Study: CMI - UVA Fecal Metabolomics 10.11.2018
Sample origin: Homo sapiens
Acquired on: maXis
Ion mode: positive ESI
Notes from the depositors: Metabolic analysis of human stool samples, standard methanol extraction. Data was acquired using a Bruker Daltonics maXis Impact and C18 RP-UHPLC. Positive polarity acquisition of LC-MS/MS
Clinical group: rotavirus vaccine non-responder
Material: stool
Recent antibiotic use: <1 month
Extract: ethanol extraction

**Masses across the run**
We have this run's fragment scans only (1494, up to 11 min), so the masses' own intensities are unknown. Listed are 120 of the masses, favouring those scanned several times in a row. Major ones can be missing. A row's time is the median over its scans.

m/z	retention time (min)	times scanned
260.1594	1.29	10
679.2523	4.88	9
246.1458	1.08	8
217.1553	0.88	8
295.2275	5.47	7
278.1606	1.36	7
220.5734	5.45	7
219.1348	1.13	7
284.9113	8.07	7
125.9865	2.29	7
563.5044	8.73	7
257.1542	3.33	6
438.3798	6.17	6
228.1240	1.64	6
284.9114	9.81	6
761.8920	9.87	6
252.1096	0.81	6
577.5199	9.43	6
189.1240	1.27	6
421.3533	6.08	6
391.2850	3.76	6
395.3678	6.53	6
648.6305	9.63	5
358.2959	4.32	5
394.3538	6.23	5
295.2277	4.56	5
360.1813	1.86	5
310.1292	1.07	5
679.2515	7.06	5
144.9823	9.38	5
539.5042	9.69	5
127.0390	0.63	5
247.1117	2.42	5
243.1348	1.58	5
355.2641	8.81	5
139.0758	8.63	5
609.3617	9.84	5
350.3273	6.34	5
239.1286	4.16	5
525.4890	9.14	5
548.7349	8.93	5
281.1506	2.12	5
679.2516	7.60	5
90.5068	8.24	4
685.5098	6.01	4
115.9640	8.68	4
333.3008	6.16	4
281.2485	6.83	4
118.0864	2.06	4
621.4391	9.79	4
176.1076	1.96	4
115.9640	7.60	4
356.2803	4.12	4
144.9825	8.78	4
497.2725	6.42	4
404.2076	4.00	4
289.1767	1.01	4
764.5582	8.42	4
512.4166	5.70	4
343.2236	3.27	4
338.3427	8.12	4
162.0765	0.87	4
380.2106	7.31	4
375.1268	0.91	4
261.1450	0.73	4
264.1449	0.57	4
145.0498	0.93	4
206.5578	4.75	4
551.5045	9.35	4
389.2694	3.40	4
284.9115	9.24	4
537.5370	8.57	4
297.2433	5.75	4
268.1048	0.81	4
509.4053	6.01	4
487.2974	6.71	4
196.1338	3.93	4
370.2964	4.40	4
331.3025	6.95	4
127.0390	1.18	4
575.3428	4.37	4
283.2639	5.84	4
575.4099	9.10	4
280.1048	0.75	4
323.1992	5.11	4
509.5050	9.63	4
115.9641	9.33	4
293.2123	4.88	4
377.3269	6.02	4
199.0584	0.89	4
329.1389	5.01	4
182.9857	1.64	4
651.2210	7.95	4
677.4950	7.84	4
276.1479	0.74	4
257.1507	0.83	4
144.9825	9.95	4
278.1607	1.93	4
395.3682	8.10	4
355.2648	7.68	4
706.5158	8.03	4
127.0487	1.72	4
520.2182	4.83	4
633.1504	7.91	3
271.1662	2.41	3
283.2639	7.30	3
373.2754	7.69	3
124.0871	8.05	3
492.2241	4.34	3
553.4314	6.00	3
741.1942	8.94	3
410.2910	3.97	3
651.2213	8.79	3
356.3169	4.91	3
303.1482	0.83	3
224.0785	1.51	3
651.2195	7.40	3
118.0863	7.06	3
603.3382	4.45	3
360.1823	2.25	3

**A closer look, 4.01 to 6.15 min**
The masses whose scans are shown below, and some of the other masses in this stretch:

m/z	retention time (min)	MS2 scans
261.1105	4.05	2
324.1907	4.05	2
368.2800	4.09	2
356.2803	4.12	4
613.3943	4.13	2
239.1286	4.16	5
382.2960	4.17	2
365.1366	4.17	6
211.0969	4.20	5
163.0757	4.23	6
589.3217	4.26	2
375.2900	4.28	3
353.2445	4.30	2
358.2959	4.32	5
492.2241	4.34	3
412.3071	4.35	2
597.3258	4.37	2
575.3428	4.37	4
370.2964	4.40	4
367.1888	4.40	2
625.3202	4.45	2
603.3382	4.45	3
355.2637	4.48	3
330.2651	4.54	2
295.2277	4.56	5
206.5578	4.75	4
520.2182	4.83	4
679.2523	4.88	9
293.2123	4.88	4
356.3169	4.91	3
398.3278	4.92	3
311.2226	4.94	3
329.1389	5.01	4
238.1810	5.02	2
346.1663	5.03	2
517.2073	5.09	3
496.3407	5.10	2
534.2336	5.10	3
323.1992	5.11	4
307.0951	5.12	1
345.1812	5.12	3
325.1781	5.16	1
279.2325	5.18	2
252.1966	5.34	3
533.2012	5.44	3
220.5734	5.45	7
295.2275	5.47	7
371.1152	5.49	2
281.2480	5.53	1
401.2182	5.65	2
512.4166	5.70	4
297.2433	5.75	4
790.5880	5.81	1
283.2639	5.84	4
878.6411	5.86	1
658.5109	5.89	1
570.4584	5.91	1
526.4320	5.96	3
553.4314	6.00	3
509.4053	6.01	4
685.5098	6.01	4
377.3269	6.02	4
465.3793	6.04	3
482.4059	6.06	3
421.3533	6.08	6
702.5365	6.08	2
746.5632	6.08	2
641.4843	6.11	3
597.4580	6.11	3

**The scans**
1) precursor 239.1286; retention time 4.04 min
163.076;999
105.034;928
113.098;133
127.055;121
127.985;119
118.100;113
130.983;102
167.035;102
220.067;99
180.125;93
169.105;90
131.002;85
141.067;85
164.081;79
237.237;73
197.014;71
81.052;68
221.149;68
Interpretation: Ion C13H19O4+, likely [M+H]+ of C13H18O4; structure open. This scan alone may not settle the call.

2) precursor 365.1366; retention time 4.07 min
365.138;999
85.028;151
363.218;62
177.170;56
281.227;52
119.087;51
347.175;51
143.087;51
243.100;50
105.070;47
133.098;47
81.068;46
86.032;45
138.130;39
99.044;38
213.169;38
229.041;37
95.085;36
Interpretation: Low-mass fragments fit 105.070 C8H9+, 99.044 C5H7O2+, 95.085 C7H11+, 85.028 C4H5O2+.

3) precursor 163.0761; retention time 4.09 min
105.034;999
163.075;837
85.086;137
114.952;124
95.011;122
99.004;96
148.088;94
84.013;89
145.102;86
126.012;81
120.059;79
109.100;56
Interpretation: Ion C10H11O2+, likely [M+H]+ of C10H10O2; structure open.
Possible structures for C10H10O2 [M+H]+ (probability): Allyl benzoate, C=CCOC(=O)c1ccccc1: 33% | 3-methyl-2,4-benzodioxepine, CC1OC=c2ccccc2=CO1: 5% | Benzoylacetone, CC(=O)CC(=O)c1ccccc1: 5% | not listed: 57%

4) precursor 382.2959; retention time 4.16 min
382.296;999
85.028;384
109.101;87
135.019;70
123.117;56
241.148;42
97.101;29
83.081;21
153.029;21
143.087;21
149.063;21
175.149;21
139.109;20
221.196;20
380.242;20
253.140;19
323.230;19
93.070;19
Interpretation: The ion is C22H40NO4+.

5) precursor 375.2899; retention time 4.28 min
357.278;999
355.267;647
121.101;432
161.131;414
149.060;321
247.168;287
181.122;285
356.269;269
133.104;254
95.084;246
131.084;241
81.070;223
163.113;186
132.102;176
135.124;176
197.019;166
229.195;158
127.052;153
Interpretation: The ion is C24H39O3+.

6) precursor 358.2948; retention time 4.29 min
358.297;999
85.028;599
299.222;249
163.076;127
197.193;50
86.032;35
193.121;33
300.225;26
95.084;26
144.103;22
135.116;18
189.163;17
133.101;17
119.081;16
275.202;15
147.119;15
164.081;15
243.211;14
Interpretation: acylcarnitine; CAR 13:0; C20H39NO4; [M+H]+.

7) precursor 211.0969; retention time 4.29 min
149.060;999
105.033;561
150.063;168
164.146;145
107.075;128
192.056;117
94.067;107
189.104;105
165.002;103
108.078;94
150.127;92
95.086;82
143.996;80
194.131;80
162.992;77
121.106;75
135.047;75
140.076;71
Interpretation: The ion is C11H15O4+.
Possible structures for C11H14O4 [M+H]+ (probability): 2-(2-Hydroxyethoxy)ethyl benzoate, O=C(OCCOCCO)c1ccccc1: 12% | not listed: 88%

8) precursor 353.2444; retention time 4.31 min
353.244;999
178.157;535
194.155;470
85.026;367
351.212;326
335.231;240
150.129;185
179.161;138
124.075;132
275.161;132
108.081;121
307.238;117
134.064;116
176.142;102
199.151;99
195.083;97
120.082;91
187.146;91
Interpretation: Assigned product ions: 335.231 C19H31N2O3+, 124.075 C7H10NO+. Best ion formula, uncertain: C19H33N2O4+.

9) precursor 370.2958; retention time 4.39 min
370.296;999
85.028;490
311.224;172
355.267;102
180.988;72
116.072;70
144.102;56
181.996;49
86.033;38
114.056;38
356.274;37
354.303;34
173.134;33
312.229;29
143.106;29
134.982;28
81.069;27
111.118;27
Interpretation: Fragment formulas: 144.102 C7H14NO2+, 143.106 C8H15O2+, 114.056 C5H8NO2+, 85.028 C4H5O2+, 81.069 C6H9+. The ion is C21H40NO4+.

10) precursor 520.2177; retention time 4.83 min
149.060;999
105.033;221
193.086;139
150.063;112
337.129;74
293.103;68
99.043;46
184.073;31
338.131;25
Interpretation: Ion C26H34NO10+, likely [M+NH4]+ of C26H30O10; structure open.
Possible structures for C26H30O10 [M+NH4]+ (probability): O=C(CCC(=O)OCCOCCOC(=O)c1ccccc1)OCCOCCOC(=O)c1ccccc1 (in silico): 23% | not listed: 77%

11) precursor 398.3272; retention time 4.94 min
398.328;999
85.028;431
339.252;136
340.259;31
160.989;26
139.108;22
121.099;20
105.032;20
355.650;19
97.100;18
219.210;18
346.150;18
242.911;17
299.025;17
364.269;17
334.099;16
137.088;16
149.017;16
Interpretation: The ion is C23H44NO4+.

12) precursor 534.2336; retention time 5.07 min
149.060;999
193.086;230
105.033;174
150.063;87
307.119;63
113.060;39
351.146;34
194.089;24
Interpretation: Ion C27H36NO10+, likely [M+NH4]+ of C27H32O10; structure open.
Possible structures for C27H32O10 [M+NH4]+ (probability): O=C(CCCC(=O)OCCOCCOC(=O)c1ccccc1)OCCOCCOC(=O)c1ccccc1 (in silico): 20% | not listed: 80%

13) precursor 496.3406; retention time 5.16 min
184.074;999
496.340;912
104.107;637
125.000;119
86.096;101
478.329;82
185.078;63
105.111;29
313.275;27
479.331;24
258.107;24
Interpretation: LPC 16:0, C24H50NO7P, [M+H]+; lysophosphatidylcholine by its class-specific fragments. Branching and the place of the chain on the backbone are not determined.

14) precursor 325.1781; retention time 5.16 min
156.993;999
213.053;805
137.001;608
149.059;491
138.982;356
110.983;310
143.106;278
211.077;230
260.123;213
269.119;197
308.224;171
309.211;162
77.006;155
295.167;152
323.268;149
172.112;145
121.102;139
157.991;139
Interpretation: Losses from the precursor: CH2O to 295.167. Low-mass fragments fit 172.112 C12H14N+, 121.102 C9H13+.

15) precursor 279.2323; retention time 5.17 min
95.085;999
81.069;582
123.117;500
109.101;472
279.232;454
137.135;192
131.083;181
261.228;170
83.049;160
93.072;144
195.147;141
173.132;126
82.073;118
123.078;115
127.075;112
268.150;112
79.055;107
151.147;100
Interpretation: Fragment formulas: 123.117 C9H15+, 95.085 C7H11+, 81.069 C6H9+. The ion is C18H31O2+.

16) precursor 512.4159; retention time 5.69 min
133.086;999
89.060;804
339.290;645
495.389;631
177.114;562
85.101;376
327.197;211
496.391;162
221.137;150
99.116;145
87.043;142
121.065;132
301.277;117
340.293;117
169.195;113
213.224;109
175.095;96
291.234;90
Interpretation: The ion is C26H58NO8+.

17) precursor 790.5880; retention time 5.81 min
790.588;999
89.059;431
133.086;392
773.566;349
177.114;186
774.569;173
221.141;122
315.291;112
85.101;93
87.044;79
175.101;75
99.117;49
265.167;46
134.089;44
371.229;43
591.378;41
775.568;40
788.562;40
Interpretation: The ion is C39H84NO14+.

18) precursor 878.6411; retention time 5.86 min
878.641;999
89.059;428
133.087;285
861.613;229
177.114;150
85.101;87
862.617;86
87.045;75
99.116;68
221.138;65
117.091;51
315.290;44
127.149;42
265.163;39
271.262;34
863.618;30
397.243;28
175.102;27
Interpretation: Best ion formula, uncertain: C43H92NO16+.

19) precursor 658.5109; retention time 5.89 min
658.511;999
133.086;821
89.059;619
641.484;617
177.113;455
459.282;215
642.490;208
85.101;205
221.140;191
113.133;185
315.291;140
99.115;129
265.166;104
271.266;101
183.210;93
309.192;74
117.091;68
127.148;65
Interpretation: Fragments: 641.484 C33H69O11+, 177.113 C8H17O4+, 133.086 C6H13O3+, 89.059 C4H9O2+. The ion is C33H72NO11+.

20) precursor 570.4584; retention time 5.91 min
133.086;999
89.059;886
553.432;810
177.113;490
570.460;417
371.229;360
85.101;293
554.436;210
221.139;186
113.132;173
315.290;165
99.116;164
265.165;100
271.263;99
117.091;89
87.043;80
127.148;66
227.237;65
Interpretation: Fragments: 553.432 C29H61O9+, 177.113 C8H17O4+, 133.086 C6H13O3+, 89.059 C4H9O2+. Ion C29H64NO9+, likely [M+NH4]+ of C29H60O9; structure open.
Possible structures for C29H60O9 [M+NH4]+ (probability): CCCCCCCCCCCCCOCCOCCOCCOCCOCCOCCOCCOCCO: 33% | CC(C)CCCCCCCCCCOCCOCCOCCOCCOCCOCCOCCOCCO: 7% | not listed: 60%

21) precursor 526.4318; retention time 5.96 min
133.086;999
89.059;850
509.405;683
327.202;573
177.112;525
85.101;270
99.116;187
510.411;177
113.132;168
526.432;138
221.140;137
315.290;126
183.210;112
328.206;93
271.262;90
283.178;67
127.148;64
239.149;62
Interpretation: Ion C27H60NO8+, likely [M+NH4]+ of C27H56O8; structure open.

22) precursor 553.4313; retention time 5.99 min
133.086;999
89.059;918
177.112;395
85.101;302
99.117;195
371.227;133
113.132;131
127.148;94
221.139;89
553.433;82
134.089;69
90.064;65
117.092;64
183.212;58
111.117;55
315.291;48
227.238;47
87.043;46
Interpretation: Ion C29H61O9+, likely [M+H]+ of C29H60O9; structure open. Likely class: Organooxygen compounds.
Possible structures for C29H60O9 [M+H]+ (probability): CCCCCCCCCCCCCOCCOCCOCCOCCOCCOCCOCCOCCO: 36% | CC(C)CCCCCCCCCCOCCOCCOCCOCCOCCOCCOCCOCCO: 5% | not listed: 59%

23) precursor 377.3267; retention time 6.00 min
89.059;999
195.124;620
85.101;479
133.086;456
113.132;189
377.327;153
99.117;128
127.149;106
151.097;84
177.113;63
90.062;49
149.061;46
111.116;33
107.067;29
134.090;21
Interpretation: Ion C21H45O5+, likely [M+H]+ of C21H44O5; structure open. Likely class: Organooxygen compounds.
Possible structures for C21H44O5 [M+H]+ (probability): 2-[2-[2-(2-tridecoxyethoxy)ethoxy]ethoxy]ethanol, CCCCCCCCCCCCCOCCOCCOCCOCCO: 43% | 2-[2-[2-[2-(11-methyldodecoxy)ethoxy]ethoxy]ethoxy]ethanol, CC(C)CCCCCCCCCCOCCOCCOCCOCCO: 5% | not listed: 52%

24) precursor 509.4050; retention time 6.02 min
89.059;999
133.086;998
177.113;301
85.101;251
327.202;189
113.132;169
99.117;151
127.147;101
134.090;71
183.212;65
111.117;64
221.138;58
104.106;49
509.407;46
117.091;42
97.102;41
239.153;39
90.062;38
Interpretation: Appears at about the same time as scan 21, and together they fit one molecule, C27H56O8, as [M+NH4]+ there and [M+H]+ here. The ion is then C27H57O8+.
Possible structures for C27H56O8 [M+H]+ (probability): CCCCCCCCCCCCCOCCOCCOCCOCCOCCOCCOCCO: 13% | CC(C)CCCCCCCCCCOCCOCCOCCOCCOCCOCCOCCO: 9% | not listed: 78%

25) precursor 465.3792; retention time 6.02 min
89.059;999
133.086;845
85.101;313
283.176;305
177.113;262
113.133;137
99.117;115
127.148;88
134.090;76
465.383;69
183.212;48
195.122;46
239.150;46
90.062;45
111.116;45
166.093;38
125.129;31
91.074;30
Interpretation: Ion C25H53O7+, likely [M+H]+ of C25H52O7; structure open.

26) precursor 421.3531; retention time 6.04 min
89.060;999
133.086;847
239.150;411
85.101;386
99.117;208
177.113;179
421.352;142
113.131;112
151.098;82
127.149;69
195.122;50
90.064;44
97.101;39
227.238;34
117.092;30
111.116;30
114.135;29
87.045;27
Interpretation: Fragment formulas: 239.150 C10H23O6+, 127.149 C9H19+, 99.117 C7H15+, 85.101 C6H13+. Ion C23H49O6+, likely [M+H]+ of C23H48O6; structure open.
Possible structures for C23H48O6 [M+H]+ (probability): 2-[2-[2-[2-(2-tridecoxyethoxy)ethoxy]ethoxy]ethoxy]ethanol, CCCCCCCCCCCCCOCCOCCOCCOCCOCCO: 46% | CC(C)CC(C)CC(C)CC(C)COCCOCCOCCOCCOCCO: 4% | CC(C)CC(C)CCCC(C)CCOCCOCCOCCOCCOCCO: 3% | not listed: 47%

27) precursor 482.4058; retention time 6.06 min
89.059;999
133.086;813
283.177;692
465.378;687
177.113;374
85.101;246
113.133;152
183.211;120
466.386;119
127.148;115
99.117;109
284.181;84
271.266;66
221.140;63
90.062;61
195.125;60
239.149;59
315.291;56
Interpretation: Appears at about the same time as scan 25, and together they fit one molecule, C25H52O7, as [M+H]+ there and [M+NH4]+ here. That would make the ion C25H56NO7+.

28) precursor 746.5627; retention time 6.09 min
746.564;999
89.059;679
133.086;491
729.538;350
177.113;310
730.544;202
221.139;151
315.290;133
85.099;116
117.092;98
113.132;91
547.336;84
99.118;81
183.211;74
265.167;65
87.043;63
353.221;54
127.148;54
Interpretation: Assigned product ions: 729.538 C37H77O13+, 133.086 C6H13O3+, 89.059 C4H9O2+. Ion C37H80NO13+, likely [M+NH4]+ of C37H76O13; structure open.
Possible structures for C37H76O13 [M+NH4]+ (probability): CCCCCCCCCCCCCOCCOCCOCCOCCOCCOCCOCCOCCOCCOCCOCCOCCO: 34% | CC(C)CCCCCCCCCCOCCOCCOCCOCCOCCOCCOCCOCCOCCOCCOCCOCCO: 6% | not listed: 60%

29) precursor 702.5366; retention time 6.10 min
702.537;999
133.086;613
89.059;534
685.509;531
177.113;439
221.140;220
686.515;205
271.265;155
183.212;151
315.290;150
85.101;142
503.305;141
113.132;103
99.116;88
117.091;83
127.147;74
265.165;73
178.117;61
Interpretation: The ion is C35H76NO12+. Likely class: Organooxygen compounds.

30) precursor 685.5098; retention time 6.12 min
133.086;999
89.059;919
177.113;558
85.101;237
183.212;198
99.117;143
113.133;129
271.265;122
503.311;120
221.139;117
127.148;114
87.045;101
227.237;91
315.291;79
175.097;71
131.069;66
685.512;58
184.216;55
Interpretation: Assigned ions: 177.113 C8H17O4+, 133.086 C6H13O3+, 113.133 C8H17+, 99.117 C7H15+, 89.059 C4H9O2+, 85.101 C6H13+. Tentatively CCCCCCCCCCCCCOCCOCCOCCOCCOCCOCCOCCOCCOCCOCCOCCO or a related isomer (C35H72O12, [M+H]+). Likely class: Organooxygen compounds.
Possible structures for C35H72O12 [M+H]+ (probability): CCCCCCCCCCCCCOCCOCCOCCOCCOCCOCCOCCOCCOCCOCCOCCO: 37% | CC(C)CCCCCCCCCCOCCOCCOCCOCCOCCOCCOCCOCCOCCOCCOCCO: 4% | not listed: 59%

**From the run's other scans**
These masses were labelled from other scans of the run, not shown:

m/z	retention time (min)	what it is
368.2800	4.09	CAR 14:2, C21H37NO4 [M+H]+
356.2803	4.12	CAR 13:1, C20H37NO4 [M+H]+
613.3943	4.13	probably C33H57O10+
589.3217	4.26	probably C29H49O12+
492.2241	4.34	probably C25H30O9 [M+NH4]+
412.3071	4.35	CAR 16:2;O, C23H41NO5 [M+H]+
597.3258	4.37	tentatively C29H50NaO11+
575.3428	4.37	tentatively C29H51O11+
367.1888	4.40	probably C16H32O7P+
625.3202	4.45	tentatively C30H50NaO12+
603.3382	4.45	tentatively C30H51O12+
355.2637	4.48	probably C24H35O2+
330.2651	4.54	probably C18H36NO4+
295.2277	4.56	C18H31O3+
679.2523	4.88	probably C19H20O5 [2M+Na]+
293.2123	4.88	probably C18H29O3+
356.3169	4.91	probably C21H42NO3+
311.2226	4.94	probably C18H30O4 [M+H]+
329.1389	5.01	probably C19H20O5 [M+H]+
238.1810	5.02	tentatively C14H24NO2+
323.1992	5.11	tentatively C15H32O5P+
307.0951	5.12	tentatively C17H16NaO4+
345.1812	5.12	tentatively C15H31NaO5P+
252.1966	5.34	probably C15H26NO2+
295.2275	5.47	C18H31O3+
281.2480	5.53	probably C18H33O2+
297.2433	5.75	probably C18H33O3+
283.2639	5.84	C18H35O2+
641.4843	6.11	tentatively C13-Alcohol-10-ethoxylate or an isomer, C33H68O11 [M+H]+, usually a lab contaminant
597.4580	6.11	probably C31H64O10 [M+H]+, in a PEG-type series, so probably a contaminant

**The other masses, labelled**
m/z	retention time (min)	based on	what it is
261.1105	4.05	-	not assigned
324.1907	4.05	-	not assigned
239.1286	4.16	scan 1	probably C13H18O4 [M+H]+
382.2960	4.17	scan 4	C22H40NO4+
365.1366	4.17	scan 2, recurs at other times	not assigned (perhaps background, or a peak's tail)
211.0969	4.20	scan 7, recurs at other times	C11H15O4+ (perhaps background, or a peak's tail)
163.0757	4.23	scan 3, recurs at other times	probably C10H10O2 [M+H]+ (perhaps background, or a peak's tail)
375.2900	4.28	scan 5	probably C24H39O3+
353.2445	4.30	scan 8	tentatively C19H33N2O4+
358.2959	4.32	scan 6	CAR 13:0, C20H39NO4 [M+H]+
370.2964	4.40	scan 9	C21H40NO4+
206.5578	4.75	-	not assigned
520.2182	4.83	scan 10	probably C26H30O10 [M+NH4]+
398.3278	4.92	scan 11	C23H44NO4+
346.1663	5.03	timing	probably [M+NH4]+ of the molecule that gives 329.1389 (C19H20O5)
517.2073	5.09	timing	probably [M+H]+ of the molecule that gives 534.2336 (C27H32O10)
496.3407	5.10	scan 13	LPC 16:0, C24H50NO7P [M+H]+
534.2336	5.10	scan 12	probably C27H32O10 [M+NH4]+
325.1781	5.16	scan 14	not assigned
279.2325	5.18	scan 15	C18H31O2+
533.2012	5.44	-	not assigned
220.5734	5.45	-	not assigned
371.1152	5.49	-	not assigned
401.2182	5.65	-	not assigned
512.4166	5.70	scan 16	C26H58NO8+
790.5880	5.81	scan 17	C39H84NO14+, in a PEG-type series, so probably a contaminant
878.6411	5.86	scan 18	tentatively C43H92NO16+
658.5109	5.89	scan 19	C33H72NO11+, in a PEG-type series, so probably a contaminant
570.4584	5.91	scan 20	probably C29H60O9 [M+NH4]+, in a PEG-type series, so probably a contaminant
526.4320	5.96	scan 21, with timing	probably [M+NH4]+ of the molecule that gives 509.4053 (C27H56O8), in a PEG-type series, so probably a contaminant
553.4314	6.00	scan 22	probably C29H60O9 [M+H]+, in a PEG-type series, so probably a contaminant
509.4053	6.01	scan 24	probably C27H56O8 [M+H]+, in a PEG-type series, so probably a contaminant
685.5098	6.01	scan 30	tentatively CCCCCCCCCCCCCOCCOCCOCCOCCOCCOCCOCCOCCOCCOCCOCCO or an isomer, C35H72O12 [M+H]+, usually a lab contaminant
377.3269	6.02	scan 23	probably C21H44O5 [M+H]+, in a PEG-type series, so probably a contaminant
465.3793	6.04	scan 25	probably C25H52O7 [M+H]+, in a PEG-type series, so probably a contaminant
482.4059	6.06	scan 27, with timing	probably [M+NH4]+ of the molecule that gives 465.3793 (C25H52O7), in a PEG-type series, so probably a contaminant
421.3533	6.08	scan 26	probably C23H48O6 [M+H]+, in a PEG-type series, so probably a contaminant
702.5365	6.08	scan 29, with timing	probably [M+NH4]+ of the molecule that gives 685.5098 (C35H72O12), usually a lab contaminant
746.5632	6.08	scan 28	probably C37H76O13 [M+NH4]+, in a PEG-type series, so probably a contaminant

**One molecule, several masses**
- At 5.01 min, 2 masses probably come from one molecule, C19H20O5: 329.1389 [M+H]+ and 346.1663 [M+NH4]+.
- At 5.10 min, 2 masses probably come from one molecule, C27H32O10: 534.2336 [M+NH4]+ and 517.2073 [M+H]+.
- At 6.01 min, 2 masses probably come from one molecule, C27H56O8, in a PEG-type series, so probably a contaminant: 509.4053 [M+H]+ and 526.4320 [M+NH4]+.
- At 6.01 min, 2 masses probably come from one molecule, tentatively CCCCCCCCCCCCCOCCOCCOCCOCCOCCOCCOCCOCCOCCOCCOCCO or an isomer (C35H72O12), usually a lab contaminant: 685.5098 [M+H]+ and 702.5365 [M+NH4]+.
- At 6.04 min, 2 masses probably come from one molecule, C25H52O7, in a PEG-type series, so probably a contaminant: 465.3793 [M+H]+ and 482.4059 [M+NH4]+.